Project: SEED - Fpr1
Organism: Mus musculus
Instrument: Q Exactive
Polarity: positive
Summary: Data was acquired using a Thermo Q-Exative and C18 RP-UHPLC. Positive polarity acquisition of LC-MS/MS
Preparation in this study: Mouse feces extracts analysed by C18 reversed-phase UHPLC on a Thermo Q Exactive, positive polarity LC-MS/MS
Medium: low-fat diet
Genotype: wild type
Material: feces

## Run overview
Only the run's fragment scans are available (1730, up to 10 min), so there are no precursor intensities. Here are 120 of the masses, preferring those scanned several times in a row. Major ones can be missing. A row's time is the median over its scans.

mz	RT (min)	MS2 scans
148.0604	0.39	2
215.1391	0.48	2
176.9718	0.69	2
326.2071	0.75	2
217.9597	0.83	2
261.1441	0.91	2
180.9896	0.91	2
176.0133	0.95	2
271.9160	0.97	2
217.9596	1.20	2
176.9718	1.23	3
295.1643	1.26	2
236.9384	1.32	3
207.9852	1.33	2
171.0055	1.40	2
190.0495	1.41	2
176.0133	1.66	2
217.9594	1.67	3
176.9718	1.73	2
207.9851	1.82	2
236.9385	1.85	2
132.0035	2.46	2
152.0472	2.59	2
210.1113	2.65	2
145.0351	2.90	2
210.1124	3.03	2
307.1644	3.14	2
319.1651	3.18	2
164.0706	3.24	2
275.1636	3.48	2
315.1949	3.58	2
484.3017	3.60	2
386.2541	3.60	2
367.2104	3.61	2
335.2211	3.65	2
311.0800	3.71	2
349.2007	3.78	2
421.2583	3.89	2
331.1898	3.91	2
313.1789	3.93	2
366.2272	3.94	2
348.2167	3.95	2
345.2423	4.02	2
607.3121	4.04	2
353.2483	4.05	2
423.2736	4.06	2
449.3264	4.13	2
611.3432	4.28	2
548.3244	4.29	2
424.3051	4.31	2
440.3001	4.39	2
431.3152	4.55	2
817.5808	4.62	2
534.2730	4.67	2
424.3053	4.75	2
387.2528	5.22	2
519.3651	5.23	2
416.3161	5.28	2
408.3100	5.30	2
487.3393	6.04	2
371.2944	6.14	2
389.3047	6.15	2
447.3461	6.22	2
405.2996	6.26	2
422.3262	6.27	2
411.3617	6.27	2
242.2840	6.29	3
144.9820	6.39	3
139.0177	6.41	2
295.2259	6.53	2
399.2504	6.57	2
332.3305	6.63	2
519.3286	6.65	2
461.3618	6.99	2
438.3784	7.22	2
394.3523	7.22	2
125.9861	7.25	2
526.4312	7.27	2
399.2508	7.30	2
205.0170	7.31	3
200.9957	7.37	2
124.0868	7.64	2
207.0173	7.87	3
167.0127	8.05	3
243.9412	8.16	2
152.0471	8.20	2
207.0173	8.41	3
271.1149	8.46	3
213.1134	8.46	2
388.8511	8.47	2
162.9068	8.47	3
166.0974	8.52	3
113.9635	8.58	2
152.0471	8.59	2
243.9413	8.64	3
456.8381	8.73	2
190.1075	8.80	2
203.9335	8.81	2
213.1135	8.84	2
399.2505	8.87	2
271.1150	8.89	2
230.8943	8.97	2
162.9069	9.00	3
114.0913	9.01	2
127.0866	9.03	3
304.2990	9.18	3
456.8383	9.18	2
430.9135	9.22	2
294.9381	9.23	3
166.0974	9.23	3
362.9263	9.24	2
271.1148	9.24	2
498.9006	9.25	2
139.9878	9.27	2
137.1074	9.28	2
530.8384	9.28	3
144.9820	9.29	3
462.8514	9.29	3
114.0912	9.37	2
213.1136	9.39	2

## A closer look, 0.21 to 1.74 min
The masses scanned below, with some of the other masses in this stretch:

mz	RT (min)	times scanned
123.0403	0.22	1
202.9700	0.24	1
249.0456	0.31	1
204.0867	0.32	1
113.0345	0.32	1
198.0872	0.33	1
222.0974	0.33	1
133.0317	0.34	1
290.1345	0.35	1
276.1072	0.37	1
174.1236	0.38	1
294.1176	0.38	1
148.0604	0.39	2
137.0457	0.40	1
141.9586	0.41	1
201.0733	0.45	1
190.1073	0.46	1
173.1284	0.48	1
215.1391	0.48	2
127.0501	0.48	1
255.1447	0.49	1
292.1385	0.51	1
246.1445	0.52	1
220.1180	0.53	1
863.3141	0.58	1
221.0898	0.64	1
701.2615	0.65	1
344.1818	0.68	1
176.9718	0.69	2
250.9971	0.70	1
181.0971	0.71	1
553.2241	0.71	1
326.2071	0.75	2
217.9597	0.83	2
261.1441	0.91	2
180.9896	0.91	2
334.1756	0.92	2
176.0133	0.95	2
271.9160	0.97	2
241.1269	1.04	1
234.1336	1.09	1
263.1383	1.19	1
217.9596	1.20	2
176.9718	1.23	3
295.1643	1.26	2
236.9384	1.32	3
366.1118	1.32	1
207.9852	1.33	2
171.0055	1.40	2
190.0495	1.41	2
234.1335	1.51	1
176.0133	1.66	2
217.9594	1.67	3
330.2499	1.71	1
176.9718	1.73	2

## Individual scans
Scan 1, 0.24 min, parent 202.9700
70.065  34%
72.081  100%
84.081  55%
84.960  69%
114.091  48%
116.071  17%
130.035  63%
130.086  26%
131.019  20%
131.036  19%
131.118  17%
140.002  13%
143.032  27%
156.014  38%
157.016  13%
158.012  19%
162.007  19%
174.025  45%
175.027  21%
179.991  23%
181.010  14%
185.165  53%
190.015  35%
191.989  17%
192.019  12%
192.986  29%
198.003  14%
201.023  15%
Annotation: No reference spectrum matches. No formula scored well.

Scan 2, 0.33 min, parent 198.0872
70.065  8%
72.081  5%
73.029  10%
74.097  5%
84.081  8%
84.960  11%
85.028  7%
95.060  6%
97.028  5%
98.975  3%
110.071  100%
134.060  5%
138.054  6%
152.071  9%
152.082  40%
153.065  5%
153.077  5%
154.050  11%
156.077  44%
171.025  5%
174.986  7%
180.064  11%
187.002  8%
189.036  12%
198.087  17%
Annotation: C8H11N3O3, [M+H]+: N-Acetylhistidine or an isomer (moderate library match). CC(=O)NC(Cc1c[nH]cn1)C(=O)O.
Peak assignments: m/z 198.087 C8H12N3O3+ precursor; m/z 156.077 C6H10N3O2+ loss of C2H2O; m/z 152.082 C7H10N3O+ loss of CH2O2; m/z 110.071 C5H8N3+ loss of C3H4O3; m/z 97.028 C5H5O2+ loss of C3H7N3O; m/z 95.060 C5H7N2+ loss of C3H5NO3; m/z 85.028 C4H5O2+ loss of C4H7N3O; m/z 70.065 C4H8N+ loss of C4H4N2O3

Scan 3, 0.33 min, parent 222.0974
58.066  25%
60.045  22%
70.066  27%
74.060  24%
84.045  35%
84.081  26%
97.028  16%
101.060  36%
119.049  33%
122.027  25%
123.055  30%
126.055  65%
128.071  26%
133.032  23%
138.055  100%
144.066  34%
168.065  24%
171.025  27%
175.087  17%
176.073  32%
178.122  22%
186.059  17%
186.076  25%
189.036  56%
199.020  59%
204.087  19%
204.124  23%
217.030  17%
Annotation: Ion formula C8H16NO6+; adduct and structure open.
Candidates for C8H15NO6 [M+H]+, with the chance of each: N-acetylglucosamine, CC(=O)NC1C(O)OC(CO)C(O)C1O 22%; N-Acetyl-D-Mannosamine, CC(=O)NC(C=O)C(O)C(O)C(O)CO 14%; N-Acetyl-glucopyranosylamine, CC(=O)NC1OC(CO)C(O)C(O)C1O 5%; none of these 59%
Peak assignments: m/z 204.087 C8H14NO5+ loss of H2O; m/z 186.076 C8H12NO4+ loss of 2 H2O; m/z 168.065 C8H10NO3+ loss of 3 H2O; m/z 144.066 C6H10NO3+ loss of C2H6O3; m/z 138.055 C7H8NO2+; m/z 128.071 C6H10NO2+ loss of C2H6O4; m/z 126.055 C6H8NO2+; m/z 101.060 C5H9O2+ loss of C3H7NO4; m/z 97.028 C5H5O2+; m/z 84.081 C5H10N+ loss of C3H6O6; m/z 84.045 C4H6NO+ loss of C4H10O5; m/z 74.060 C3H8NO+ loss of C5H8O5; m/z 70.066 C4H8N+ loss of C4H8O6; m/z 60.045 C2H6NO+ loss of C6H10O5; m/z 58.066 C3H8N+ loss of C5H8O6

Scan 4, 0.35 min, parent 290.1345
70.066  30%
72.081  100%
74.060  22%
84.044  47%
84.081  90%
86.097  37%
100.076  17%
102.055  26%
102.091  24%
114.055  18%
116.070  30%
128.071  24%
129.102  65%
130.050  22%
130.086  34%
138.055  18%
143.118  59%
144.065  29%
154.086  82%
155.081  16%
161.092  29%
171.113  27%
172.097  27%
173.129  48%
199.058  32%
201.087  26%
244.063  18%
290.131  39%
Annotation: Ion formula C11H20N3O6+; adduct and structure open.
Peak assignments: m/z 201.087 C8H13N2O4+ loss of C3H7NO2; m/z 199.058 C7H9N3O4+•; m/z 173.129 C8H17N2O2+ loss of C3H3NO4; m/z 172.097 C8H14NO3+ loss of C3H6N2O3; m/z 171.113 C8H15N2O2+ loss of C3H5NO4; m/z 161.092 C6H13N2O3+ loss of C5H7NO3; m/z 155.081 C7H11N2O2+ loss of C4H9NO4; m/z 154.086 C8H12NO2+ loss of C3H8N2O4; m/z 144.065 C6H10NO3+ loss of C5H10N2O3; m/z 143.118 C7H15N2O+ loss of C4H5NO5; m/z 138.055 C7H8NO2+ loss of C4H12N2O4; m/z 130.086 C6H12NO2+ loss of C5H8N2O4; m/z 130.050 C5H8NO3+ loss of C6H12N2O3; m/z 129.102 C6H13N2O+ loss of C5H7NO5; m/z 128.071 C6H10NO2+ loss of C5H10N2O4; m/z 116.070 C5H10NO2+ loss of C6H10N2O4; m/z 114.055 C5H8NO2+ loss of C6H12N2O4; m/z 102.091 C5H12NO+ loss of C6H8N2O5; m/z 102.055 C4H8NO2+ loss of C7H12N2O4; m/z 100.076 C5H10NO+ loss of C6H10N2O5; m/z 86.097 C5H12N+; m/z 84.081 C5H10N+; m/z 84.044 C4H6NO+; m/z 74.060 C3H8NO+; m/z 72.081 C4H10N+; m/z 70.066 C4H8N+

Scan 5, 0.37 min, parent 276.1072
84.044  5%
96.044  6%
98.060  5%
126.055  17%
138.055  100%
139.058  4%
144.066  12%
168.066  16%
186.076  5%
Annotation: Ion formula C11H18NO7+; adduct and structure open. Likely class: Organooxygen compounds.
Peak assignments: m/z 186.076 C8H12NO4+ loss of C3H6O3; m/z 168.066 C8H10NO3+ loss of C3H8O4; m/z 144.066 C6H10NO3+ loss of C5H8O4; m/z 138.055 C7H8NO2+ loss of C4H10O5; m/z 126.055 C6H8NO2+ loss of C5H10O5; m/z 98.060 C5H8NO+ loss of C6H10O6; m/z 96.044 C5H6NO+ loss of C6H12O6; m/z 84.044 C4H6NO+ loss of C7H12O6

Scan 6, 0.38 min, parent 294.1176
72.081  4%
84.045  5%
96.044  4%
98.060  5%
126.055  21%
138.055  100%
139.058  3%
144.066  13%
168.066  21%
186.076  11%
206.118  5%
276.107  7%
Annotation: [M+H]+, C11H19NO8, C(C)(OC1C(O)C(CO)OC(O)C1NC(C)=O)C(=O)O, N-Acetylmuramic Acid [level 2]. Belongs to Organic oxygen compounds > Organooxygen compounds.
Peak assignments: m/z 276.107 C11H18NO7+ loss of H2O; m/z 186.076 C8H12NO4+ loss of C3H8O4; m/z 168.066 C8H10NO3+; m/z 144.066 C6H10NO3+ loss of C5H10O5; m/z 138.055 C7H8NO2+; m/z 126.055 C6H8NO2+ loss of C5H12O6; m/z 98.060 C5H8NO+ loss of C6H12O7; m/z 96.044 C5H6NO+ loss of C6H14O7; m/z 84.045 C4H6NO+

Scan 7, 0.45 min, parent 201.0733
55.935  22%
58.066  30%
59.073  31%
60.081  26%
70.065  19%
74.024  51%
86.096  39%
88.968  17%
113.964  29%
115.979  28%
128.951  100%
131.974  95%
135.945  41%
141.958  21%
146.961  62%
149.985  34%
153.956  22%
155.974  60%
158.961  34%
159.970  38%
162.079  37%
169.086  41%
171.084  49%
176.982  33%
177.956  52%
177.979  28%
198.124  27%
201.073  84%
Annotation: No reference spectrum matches. No formula scored well. Low-mass fragments fit 70.065 C4H8N+, 58.066 C3H8N+.

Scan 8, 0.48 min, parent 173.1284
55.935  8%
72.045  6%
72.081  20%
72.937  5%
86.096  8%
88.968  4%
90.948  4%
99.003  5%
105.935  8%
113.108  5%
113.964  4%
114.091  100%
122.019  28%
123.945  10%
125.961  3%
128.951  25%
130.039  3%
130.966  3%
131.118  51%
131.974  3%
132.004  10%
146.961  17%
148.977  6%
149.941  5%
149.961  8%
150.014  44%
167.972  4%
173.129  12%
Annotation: C8H16N2O2, seen as [M+H]+. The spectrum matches N-(4-acetamidobutyl)acetamide, CC(=O)NCCCCNC(C)=O (MSI level 2). No standard was run, so an isomer is possible.
Peak assignments: m/z 173.129 C8H17N2O2+ precursor; m/z 131.118 C6H15N2O+ loss of C2H2O; m/z 114.091 C6H12NO+ (*CCCCNC(C)=O); m/z 113.108 C6H13N2+ loss of C2H4O2; m/z 86.096 C5H12N+ loss of C3H5NO2; m/z 72.081 C4H10N+ loss of C4H7NO2; m/z 72.045 C3H6NO+ loss of C5H11NO

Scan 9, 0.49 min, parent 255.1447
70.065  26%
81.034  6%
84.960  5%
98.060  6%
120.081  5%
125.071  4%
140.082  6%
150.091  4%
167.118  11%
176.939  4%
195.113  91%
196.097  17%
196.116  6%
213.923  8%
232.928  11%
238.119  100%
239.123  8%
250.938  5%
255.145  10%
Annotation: Ion C11H19N4O3+, likely [M+H]+ of C11H18N4O3; structure open.
Candidates for C11H18N4O3 [M+H]+, with the chance of each: NC(=O)NCCCC1NC(=O)C2CCCN2C1=O (in silico) 20%; none of these 80%
Peak assignments: m/z 255.145 C11H19N4O3+ precursor; m/z 238.119 C11H16N3O3+ loss of NH3; m/z 196.097 C10H14NO3+ loss of CH5N3; m/z 195.113 C10H15N2O2+ loss of CH4N2O; m/z 167.118 C9H15N2O+ loss of C2H4N2O2; m/z 140.082 C6H10N3O+ loss of C5H9NO2; m/z 120.081 C8H10N+ loss of C3H9N3O3; m/z 98.060 C5H8NO+ loss of C6H11N3O2; m/z 81.034 C5H5O+ loss of C6H14N4O2; m/z 70.065 C4H8N+ loss of C7H11N3O3

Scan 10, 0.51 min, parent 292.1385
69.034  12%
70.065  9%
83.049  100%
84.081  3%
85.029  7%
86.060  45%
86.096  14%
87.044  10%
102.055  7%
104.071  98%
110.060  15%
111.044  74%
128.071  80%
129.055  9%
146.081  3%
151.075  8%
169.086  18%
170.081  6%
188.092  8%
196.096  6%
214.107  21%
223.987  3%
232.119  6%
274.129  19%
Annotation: Ion C12H22NO7+, likely [M+H]+ of C12H21NO7; structure open.
Peak assignments: m/z 274.129 C12H20NO6+ loss of H2O; m/z 232.119 C10H18NO5+ loss of C2H4O2; m/z 214.107 C10H16NO4+ loss of C2H6O3; m/z 196.096 C10H14NO3+; m/z 188.092 C8H14NO4+ loss of C4H8O3; m/z 170.081 C8H12NO3+ loss of C4H10O4; m/z 169.086 C9H13O3+ loss of C3H9NO4; m/z 151.075 C9H11O2+; m/z 129.055 C6H9O3+ loss of C6H13NO4; m/z 128.071 C6H10NO2+ loss of C6H12O5; m/z 111.044 C6H7O2+ loss of C6H15NO5; m/z 110.060 C6H8NO+ loss of C6H14O6; m/z 104.071 C4H10NO2+ loss of C8H12O5; m/z 102.055 C4H8NO2+ loss of C8H14O5; m/z 87.044 C4H7O2+; m/z 86.096 C5H12N+; m/z 86.060 C4H8NO+; m/z 85.029 C4H5O2+; m/z 83.049 C5H7O+; m/z 70.065 C4H8N+; m/z 69.034 C4H5O+

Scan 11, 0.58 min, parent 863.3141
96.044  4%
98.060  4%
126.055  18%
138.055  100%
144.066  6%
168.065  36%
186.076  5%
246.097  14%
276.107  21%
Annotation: Ion formula C33H55N2O24+; adduct and structure open. Likely class: Organooxygen compounds.
Peak assignments: m/z 276.107 C11H18NO7+; m/z 246.097 C10H16NO6+; m/z 186.076 C8H12NO4+; m/z 168.065 C8H10NO3+; m/z 144.066 C6H10NO3+; m/z 138.055 C7H8NO2+; m/z 126.055 C6H8NO2+

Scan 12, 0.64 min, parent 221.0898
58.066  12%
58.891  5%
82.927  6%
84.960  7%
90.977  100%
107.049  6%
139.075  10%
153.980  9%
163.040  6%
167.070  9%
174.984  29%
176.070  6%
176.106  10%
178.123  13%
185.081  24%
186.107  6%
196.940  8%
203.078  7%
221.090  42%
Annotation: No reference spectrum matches. No formula scored well. Low-mass fragments fit 107.049 C7H7O+, 58.066 C3H8N+.

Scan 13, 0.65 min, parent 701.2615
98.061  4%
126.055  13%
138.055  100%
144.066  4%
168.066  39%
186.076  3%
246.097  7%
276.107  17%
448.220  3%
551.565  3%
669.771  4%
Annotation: Ion C27H45N2O19+, likely [M+H]+ of C27H44N2O19; structure open. Likely class: Organooxygen compounds.
Candidates for C27H44N2O19 [M+H]+, with the chance of each: CC(=O)NC1C(OC2C(COC(C)=O)OC(O)C(NC(C)=O)C2OC(C)C(=O)O)OC(CO)C(OC2OC(CO)C(O)C(O)C2O)C1O (in silico) 13%; none of these 87%
Peak assignments: m/z 276.107 C11H18NO7+; m/z 246.097 C10H16NO6+; m/z 168.066 C8H10NO3+; m/z 138.055 C7H8NO2+; m/z 126.055 C6H8NO2+

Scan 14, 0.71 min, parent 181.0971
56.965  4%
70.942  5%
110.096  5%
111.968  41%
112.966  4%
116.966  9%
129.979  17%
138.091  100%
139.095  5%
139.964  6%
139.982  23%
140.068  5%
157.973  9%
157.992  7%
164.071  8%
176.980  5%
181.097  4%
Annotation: Ion formula C9H13N2O2+; adduct and structure open.
Peak assignments: m/z 181.097 C9H13N2O2+ precursor; m/z 164.071 C9H10NO2+ loss of NH3; m/z 138.091 C8H12NO+ loss of HNCO; m/z 110.096 C7H12N+ loss of C2HNO2

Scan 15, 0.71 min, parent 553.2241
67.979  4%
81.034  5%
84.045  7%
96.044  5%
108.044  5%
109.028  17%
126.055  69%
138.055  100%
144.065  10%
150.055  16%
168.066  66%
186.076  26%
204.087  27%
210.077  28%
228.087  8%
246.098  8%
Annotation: Ion formula C22H37N2O14+; adduct and structure open. Likely class: Organooxygen compounds.
Peak assignments: m/z 246.098 C10H16NO6+; m/z 228.087 C10H14NO5+; m/z 210.077 C10H12NO4+; m/z 204.087 C8H14NO5+; m/z 186.076 C8H12NO4+; m/z 168.066 C8H10NO3+; m/z 150.055 C8H8NO2+; m/z 144.065 C6H10NO3+; m/z 138.055 C7H8NO2+; m/z 126.055 C6H8NO2+; m/z 109.028 C6H5O2+; m/z 108.044 C6H6NO+; m/z 96.044 C5H6NO+; m/z 84.045 C4H6NO+; m/z 81.034 C5H5O+

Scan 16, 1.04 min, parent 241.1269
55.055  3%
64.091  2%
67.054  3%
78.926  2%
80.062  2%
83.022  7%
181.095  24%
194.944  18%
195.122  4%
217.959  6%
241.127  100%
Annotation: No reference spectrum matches. No formula scored well. Precursor loses CH2O2 to 195.122. Low-mass fragments fit 67.054 C5H7+, 55.055 C4H7+.

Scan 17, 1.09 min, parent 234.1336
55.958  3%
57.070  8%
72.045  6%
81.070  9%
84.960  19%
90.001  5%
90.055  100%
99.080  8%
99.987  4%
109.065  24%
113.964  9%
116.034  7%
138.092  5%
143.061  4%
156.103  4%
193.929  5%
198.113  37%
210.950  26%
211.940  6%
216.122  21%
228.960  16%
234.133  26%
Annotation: Ion C10H20NO5+, likely [M+H]+ of C10H19NO5; structure open.
Candidates for C10H19NO5 [M+H]+, with the chance of each: CC(O)C(C)(C)C(O)C(=O)NCCC(=O)O 33%; none of these 67%
Peak assignments: m/z 234.133 C10H20NO5+ precursor; m/z 216.122 C10H18NO4+ loss of H2O; m/z 198.113 C10H16NO3+ loss of 2 H2O; m/z 156.103 C8H14NO2+ loss of C2H6O3; m/z 138.092 C8H12NO+; m/z 116.034 C4H6NO3+ loss of C6H14O2; m/z 109.065 C7H9O+; m/z 99.080 C6H11O+ loss of C4H9NO4; m/z 90.055 C3H8NO2+ loss of C7H12O3; m/z 81.070 C6H9+ loss of C4H11NO5; m/z 72.045 C3H6NO+ loss of C7H14O4; m/z 57.070 C4H9+ loss of C6H11NO5

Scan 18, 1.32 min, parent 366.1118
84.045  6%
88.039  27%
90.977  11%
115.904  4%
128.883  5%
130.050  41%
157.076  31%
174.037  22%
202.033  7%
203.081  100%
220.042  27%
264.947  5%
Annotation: Tentative composition C16H20N3O5S+.
Candidates for C16H19N3O5S [M+H]+, with the chance of each: CC(=O)NC(CSC(c1c[nH]c2ccccc12)C(N)C(=O)O)C(=O)O (in silico) 17%; none of these 83%
Peak assignments: m/z 220.042 C11H10NO2S+ loss of C5H10N2O3; m/z 203.081 C11H11N2O2+ loss of C5H9NO3S; m/z 202.033 C11H8NOS+ loss of C5H12N2O4; m/z 174.037 C10H8NS+ loss of C6H12N2O5; m/z 157.076 C10H9N2+; m/z 130.050 C5H8NO3+; m/z 88.039 C3H6NO2+; m/z 84.045 C4H6NO+

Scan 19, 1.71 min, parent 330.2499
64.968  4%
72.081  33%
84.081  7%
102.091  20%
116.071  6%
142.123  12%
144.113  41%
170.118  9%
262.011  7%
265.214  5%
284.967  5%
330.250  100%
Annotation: Tentative composition C15H32N5O3+.
Peak assignments: m/z 330.250 C15H32N5O3+ precursor; m/z 170.118 C9H16NO2+ loss of C6H16N4O; m/z 144.113 C6H14N3O+ loss of C9H18N2O2; m/z 142.123 C8H16NO+ loss of C7H16N4O2; m/z 116.071 C5H10NO2+; m/z 102.091 C5H12NO+; m/z 84.081 C5H10N+; m/z 72.081 C4H10N+

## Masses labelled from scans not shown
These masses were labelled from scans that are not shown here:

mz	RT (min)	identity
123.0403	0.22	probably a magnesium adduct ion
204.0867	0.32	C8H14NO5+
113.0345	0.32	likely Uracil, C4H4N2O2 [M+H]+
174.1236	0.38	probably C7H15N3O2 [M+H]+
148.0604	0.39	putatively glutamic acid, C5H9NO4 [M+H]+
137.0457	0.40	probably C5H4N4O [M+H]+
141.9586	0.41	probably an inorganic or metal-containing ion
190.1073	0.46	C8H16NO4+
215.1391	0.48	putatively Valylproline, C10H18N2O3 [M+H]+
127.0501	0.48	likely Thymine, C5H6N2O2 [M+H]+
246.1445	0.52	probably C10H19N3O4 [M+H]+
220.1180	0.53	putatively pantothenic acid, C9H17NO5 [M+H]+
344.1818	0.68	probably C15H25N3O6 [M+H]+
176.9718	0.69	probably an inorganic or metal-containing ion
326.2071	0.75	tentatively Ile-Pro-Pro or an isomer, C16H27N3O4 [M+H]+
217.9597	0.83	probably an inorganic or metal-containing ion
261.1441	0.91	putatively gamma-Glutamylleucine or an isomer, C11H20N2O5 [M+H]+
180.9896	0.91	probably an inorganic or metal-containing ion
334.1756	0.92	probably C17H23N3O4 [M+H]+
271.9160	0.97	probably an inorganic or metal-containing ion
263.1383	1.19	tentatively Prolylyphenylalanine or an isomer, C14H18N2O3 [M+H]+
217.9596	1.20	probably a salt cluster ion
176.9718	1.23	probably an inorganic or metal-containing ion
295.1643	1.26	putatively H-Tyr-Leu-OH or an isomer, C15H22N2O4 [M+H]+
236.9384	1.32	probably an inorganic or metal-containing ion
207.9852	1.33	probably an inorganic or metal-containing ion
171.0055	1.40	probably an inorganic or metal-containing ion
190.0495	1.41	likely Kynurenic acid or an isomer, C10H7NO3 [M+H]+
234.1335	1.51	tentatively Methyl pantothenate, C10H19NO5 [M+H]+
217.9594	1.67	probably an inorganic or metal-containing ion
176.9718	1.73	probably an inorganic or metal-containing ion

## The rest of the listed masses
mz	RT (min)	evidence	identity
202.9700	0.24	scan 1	unlabelled
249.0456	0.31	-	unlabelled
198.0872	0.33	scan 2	tentatively N-Acetylhistidine or an isomer, C8H11N3O3 [M+H]+
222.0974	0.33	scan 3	C8H16NO6+
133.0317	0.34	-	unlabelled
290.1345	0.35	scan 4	C11H20N3O6+
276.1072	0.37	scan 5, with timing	probably [M+H-H2O]+ of the molecule that gives 294.1176 (putatively N-Acetylmuramic Acid)
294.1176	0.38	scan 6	putatively N-Acetylmuramic Acid, C11H19NO8 [M+H]+
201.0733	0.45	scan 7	unlabelled
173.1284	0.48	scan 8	putatively N-(4-acetamidobutyl)acetamide, C8H16N2O2 [M+H]+
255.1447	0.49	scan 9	probably C11H18N4O3 [M+H]+
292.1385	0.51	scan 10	probably C12H21NO7 [M+H]+
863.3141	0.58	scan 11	C33H55N2O24+
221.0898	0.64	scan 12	unlabelled
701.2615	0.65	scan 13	probably C27H44N2O19 [M+H]+
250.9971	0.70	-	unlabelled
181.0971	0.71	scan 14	C9H13N2O2+
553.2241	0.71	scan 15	C22H37N2O14+
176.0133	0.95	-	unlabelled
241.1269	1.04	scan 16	unlabelled
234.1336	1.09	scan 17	probably C10H19NO5 [M+H]+
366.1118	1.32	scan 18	tentatively C16H20N3O5S+
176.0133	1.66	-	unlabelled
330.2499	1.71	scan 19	tentatively C15H32N5O3+

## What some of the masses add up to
- At 0.38 min, 2 masses probably come from one molecule, putatively N-Acetylmuramic Acid (C11H19NO8): 294.1176 [M+H]+ and 276.1072 [M+H-H2O]+.